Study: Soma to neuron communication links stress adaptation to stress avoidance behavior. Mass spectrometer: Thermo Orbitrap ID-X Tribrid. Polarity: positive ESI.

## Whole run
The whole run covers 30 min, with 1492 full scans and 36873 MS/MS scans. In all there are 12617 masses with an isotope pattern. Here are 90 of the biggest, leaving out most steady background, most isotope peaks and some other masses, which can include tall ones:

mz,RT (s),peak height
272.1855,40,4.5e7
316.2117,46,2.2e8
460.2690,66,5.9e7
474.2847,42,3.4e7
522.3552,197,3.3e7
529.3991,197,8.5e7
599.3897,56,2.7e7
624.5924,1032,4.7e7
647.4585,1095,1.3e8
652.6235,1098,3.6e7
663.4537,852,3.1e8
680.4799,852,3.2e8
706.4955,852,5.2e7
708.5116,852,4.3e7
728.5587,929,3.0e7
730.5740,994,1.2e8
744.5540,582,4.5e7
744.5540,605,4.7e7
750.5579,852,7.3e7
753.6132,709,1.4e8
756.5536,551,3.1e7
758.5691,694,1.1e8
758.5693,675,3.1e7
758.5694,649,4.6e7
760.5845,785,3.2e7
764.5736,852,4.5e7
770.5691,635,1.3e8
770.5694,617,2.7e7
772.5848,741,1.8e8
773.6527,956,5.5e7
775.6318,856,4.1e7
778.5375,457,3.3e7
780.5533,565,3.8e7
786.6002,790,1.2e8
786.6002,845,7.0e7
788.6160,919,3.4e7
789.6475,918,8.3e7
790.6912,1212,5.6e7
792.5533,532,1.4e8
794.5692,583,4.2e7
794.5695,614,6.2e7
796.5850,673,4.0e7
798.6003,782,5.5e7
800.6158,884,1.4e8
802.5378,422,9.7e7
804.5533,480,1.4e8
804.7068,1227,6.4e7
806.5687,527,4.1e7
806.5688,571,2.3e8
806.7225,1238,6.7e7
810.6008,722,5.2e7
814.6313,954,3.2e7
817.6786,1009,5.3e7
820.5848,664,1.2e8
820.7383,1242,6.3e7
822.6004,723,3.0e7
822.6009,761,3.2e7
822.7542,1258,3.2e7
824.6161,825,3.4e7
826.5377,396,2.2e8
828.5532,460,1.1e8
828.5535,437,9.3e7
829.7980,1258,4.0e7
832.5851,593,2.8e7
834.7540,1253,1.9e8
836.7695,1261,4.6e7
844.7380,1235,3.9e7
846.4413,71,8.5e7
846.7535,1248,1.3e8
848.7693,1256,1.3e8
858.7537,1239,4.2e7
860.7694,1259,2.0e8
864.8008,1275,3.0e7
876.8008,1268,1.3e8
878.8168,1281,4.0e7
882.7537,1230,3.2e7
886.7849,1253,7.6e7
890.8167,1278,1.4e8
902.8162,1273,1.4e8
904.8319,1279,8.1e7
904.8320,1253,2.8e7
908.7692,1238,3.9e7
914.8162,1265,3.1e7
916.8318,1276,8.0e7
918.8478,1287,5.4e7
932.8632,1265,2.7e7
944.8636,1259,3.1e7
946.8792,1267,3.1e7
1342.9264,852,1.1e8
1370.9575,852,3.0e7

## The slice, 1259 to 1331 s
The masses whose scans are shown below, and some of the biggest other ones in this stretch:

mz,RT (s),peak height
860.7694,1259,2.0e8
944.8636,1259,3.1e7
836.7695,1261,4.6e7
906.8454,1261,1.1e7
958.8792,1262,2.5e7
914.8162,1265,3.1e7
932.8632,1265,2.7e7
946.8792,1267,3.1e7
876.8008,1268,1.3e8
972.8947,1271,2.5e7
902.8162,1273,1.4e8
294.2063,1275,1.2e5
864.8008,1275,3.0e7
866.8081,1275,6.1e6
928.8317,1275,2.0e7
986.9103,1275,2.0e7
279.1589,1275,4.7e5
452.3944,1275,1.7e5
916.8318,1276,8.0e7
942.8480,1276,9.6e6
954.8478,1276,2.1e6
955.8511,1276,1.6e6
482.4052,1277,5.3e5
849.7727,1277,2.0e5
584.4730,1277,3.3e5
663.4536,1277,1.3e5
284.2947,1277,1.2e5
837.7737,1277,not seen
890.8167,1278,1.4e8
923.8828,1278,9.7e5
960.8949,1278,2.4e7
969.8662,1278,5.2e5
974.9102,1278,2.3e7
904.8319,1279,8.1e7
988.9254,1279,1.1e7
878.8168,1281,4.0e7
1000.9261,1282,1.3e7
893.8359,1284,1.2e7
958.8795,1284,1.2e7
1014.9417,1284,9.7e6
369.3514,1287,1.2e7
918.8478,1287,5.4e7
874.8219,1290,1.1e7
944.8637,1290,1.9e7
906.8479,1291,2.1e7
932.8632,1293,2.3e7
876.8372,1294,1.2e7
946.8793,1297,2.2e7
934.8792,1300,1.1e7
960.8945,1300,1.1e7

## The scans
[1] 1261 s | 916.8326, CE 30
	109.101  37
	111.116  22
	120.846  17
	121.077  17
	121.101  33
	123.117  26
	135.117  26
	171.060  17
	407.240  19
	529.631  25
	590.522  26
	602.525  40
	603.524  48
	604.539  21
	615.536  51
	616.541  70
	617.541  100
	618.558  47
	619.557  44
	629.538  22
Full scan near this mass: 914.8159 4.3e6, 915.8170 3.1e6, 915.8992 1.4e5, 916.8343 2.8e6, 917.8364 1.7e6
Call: The ion is C58H110NO6+.

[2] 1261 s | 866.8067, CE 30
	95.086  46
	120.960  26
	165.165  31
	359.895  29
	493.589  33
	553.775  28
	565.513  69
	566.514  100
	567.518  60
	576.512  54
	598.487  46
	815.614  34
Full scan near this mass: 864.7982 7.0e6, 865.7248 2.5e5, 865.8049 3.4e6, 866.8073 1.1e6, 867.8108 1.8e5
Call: Ion formula probably C54H106NO6+. The selected precursor is its M+2 isotope peak.

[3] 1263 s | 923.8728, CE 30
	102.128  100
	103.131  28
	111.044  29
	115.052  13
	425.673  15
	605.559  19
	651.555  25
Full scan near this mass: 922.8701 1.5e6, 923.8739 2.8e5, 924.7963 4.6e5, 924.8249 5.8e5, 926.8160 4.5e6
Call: The ion is C57H115N2O6+. Another ion of the same compound would help confirm this. Estimated probability 0.92.
Peak formulas, by exact mass: 102.128 C6H16N+; 111.044 C6H7O2+

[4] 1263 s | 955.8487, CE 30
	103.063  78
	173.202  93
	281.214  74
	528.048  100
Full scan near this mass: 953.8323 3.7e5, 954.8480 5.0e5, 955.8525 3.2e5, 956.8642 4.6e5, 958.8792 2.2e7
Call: Ion formula probably C61H112NO6+. The selected precursor is its M+1 isotope peak.

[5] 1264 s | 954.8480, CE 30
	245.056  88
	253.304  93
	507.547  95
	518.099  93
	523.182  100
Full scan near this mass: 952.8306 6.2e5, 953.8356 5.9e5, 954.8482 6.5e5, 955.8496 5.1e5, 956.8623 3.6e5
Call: Ion formula probably C61H112NO6+. Some main peaks are unassigned, so the spectrum may be mixed.

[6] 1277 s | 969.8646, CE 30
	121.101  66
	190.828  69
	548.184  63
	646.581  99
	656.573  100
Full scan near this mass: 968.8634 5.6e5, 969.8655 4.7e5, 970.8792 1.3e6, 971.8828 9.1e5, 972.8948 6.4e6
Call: Ion formula probably C62H114NO6+. The selected precursor is its M+1 isotope peak.

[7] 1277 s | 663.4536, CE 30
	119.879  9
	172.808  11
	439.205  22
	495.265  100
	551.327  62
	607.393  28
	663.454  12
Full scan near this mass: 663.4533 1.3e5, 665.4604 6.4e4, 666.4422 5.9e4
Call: [M+H]+ of C42H63O4P, probably Tris(2,4-di-tert-butylphenyl)phosphate, CC(C)(C)c1ccc(OP(=O)(Oc2ccc(C(C)(C)C)cc2C(C)(C)C)Oc2ccc(C(C)(C)C)cc2C(C)(C)C)c(C(C)(C)C)c1. Estimated probability 0.80. Class: Organic phosphoric acids and derivatives.
Possible structures for C42H63O4P [M+H]+ (probability): Tris(2,4-di-tert-butylphenyl)phosphate, CC(C)(C)c1ccc(OP(=O)(Oc2ccc(C(C)(C)C)cc2C(C)(C)C)Oc2ccc(C(C)(C)C)cc2C(C)(C)C)c(C(C)(C)C)c1 80%; tris(3,5-ditert-butylphenyl) phosphate, CC(C)(C)c1cc(OP(=O)(Oc2cc(C(C)(C)C)cc(C(C)(C)C)c2)Oc2cc(C(C)(C)C)cc(C(C)(C)C)c2)cc(C(C)(C)C)c1 4%; something else 16%
Peak formulas, by exact mass: 495.265 C30H40O4P+ loss of C12H24; 551.327 C34H48O4P+ loss of C8H16; 663.454 C42H64O4P+ precursor

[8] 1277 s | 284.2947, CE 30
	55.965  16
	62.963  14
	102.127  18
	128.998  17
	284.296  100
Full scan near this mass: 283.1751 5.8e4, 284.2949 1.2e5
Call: The ion is C18H38NO+.

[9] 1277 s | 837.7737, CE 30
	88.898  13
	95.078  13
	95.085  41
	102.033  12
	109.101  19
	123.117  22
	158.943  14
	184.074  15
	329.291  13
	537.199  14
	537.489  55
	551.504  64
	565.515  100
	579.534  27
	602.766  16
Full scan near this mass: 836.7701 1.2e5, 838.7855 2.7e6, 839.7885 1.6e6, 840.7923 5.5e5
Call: Ion formula probably C52H102NO6+. The selected precursor is its M+1 isotope peak.

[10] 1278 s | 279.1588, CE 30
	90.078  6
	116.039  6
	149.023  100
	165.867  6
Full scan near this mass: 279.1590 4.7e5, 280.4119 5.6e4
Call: C16H23O4+; most likely C16H22O4 as [M+H]+. No structure assigned. Estimated probability 0.84. Class: Benzene and substituted derivatives.
Peak formulas, by exact mass: 149.023 C8H5O3+ loss of C8H18O

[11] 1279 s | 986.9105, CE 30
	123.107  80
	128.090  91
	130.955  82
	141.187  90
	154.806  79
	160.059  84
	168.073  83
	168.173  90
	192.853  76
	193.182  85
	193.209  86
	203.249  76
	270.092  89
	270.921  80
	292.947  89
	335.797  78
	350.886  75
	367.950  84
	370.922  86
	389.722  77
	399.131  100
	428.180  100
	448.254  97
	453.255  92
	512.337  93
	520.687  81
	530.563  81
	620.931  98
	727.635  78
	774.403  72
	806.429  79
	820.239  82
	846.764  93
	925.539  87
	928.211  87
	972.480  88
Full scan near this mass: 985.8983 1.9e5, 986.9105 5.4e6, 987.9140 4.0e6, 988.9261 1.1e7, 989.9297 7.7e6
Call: Ion formula probably C63H120NO6+. Some main peaks are unassigned, so the spectrum may be mixed.

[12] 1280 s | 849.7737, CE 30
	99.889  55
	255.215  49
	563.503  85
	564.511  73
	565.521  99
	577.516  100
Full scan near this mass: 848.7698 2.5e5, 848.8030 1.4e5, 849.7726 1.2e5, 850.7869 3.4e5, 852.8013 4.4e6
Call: The ion is C53H102NO6+. The selected precursor is its M+1 isotope peak.

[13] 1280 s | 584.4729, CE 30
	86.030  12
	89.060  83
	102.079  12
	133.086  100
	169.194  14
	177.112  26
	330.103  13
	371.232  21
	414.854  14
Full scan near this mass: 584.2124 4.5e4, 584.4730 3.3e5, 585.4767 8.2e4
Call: Tentatively CCCCCCCCCCCCCCOCCOCCOCCOCCOCCOCCOCCOCCO or a related isomer (C30H62O9, [M+NH4]+). Estimated probability 0.59.
Peak formulas, by exact mass: 89.060 C4H9O2+; 133.086 C6H13O3+; 177.112 C8H17O4+

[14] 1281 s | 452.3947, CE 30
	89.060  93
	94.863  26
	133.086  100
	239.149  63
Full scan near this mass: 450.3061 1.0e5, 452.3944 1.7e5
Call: Tentatively CCCCCCCCCCCCCCOCCOCCOCCOCCOCCO or a related isomer (C24H50O6, [M+NH4]+). Estimated probability 0.55. Class: Organooxygen compounds.
Peak formulas, by exact mass: 239.149 C10H23O6+

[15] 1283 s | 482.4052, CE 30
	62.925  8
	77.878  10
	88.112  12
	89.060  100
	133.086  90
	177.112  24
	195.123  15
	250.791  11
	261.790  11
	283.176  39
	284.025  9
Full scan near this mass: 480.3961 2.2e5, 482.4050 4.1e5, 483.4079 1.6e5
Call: C25H56NO7+; most likely C25H52O7 as [M+NH4]+. No structure assigned. Estimated probability 0.92. Class: Organooxygen compounds.
Possible structures for C25H52O7 [M+NH4]+ (probability): CCCCCCCCCCCCCOCCOCCOCCOCCOCCOCCO 28%; CCCCCCCCCCCC(C)OCCOCCOCCOCCOCCOCCO (in silico) 6%; something else 66%
Peak formulas, by exact mass: 195.123 C8H19O5+

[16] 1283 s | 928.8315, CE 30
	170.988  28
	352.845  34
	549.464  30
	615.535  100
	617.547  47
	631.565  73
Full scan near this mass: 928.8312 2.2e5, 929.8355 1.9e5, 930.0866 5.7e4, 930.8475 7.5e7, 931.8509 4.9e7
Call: Lipid: TG 56:4 (C59H106O6, [M+NH4]+).
Peak formulas, by exact mass: 615.535 C40H71O4+; 631.565 C41H75O4+

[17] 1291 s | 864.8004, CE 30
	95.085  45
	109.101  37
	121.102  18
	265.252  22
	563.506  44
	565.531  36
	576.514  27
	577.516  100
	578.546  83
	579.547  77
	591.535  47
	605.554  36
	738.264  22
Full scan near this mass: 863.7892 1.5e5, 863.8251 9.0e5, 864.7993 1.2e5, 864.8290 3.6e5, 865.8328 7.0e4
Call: C54H106NO6+; most likely C54H102O6 as [M+NH4]+. No structure assigned. The spectrum may be mixed.

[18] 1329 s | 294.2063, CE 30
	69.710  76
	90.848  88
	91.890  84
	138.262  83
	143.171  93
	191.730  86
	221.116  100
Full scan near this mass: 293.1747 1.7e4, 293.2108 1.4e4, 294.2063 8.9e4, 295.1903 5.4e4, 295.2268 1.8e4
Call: The ion is C17H28NO3+. Some main peaks are unassigned, so the spectrum may be mixed.

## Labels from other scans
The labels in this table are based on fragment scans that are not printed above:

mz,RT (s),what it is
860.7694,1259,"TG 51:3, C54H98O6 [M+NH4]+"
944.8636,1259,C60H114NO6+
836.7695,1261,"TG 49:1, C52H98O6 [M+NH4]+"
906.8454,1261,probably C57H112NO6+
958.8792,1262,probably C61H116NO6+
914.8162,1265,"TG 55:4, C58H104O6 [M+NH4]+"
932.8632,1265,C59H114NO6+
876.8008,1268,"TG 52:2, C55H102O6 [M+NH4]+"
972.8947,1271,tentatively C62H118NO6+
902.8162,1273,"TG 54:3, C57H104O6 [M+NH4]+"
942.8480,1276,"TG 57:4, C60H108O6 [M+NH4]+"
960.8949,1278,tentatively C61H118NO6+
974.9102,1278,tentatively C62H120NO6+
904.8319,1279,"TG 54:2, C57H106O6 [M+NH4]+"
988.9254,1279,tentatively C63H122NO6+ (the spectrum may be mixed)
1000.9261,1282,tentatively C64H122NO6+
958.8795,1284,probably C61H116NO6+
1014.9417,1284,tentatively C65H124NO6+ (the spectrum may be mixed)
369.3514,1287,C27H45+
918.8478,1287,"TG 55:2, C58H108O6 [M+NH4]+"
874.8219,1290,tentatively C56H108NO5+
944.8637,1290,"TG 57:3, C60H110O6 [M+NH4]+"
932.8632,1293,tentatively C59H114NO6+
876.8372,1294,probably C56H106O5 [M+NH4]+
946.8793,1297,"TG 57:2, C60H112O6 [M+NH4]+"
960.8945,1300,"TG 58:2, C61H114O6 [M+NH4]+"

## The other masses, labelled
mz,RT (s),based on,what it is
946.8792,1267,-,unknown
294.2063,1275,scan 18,probably C17H28NO3+ (the spectrum may be mixed)
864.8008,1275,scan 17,probably C54H102O6 [M+NH4]+ (the spectrum may be mixed)
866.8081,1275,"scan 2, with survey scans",probably an isotope peak of 864.8008
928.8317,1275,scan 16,"TG 56:4, C59H106O6 [M+NH4]+"
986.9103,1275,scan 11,tentatively C63H120NO6+ (the spectrum may be mixed)
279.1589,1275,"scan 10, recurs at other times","probably C16H22O4 [M+H]+ (perhaps background, or a peak's tail)"
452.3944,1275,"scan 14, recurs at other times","tentatively CCCCCCCCCCCCCCOCCOCCOCCOCCOCCO or an isomer, C24H50O6 [M+NH4]+, usually a lab contaminant (perhaps background, or a peak's tail)"
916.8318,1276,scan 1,probably C58H110NO6+
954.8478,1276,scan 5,tentatively C61H112NO6+ (the spectrum may be mixed)
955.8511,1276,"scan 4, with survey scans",probably an isotope peak of 954.8478
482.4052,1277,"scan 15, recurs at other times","probably C25H52O7 [M+NH4]+ (perhaps background, or a peak's tail)"
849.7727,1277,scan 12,perhaps an isotope peak of C53H102NO6+
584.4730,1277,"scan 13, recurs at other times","tentatively CCCCCCCCCCCCCCOCCOCCOCCOCCOCCOCCOCCOCCO or an isomer, C30H62O9 [M+NH4]+, usually a lab contaminant (perhaps background, or a peak's tail)"
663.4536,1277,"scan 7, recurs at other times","likely Tris(2,4-di-tert-butylphenyl)phosphate, C42H63O4P [M+H]+, usually a lab contaminant (perhaps background, or a peak's tail)"
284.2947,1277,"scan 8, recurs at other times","probably C18H38NO+ (perhaps background, or a peak's tail)"
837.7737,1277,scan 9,"perhaps an isotope peak of C52H102NO6+ (not in the survey scan, so doubtful)"
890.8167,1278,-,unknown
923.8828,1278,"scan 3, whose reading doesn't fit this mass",unknown
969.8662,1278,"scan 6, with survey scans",probably an isotope peak of 968.8638
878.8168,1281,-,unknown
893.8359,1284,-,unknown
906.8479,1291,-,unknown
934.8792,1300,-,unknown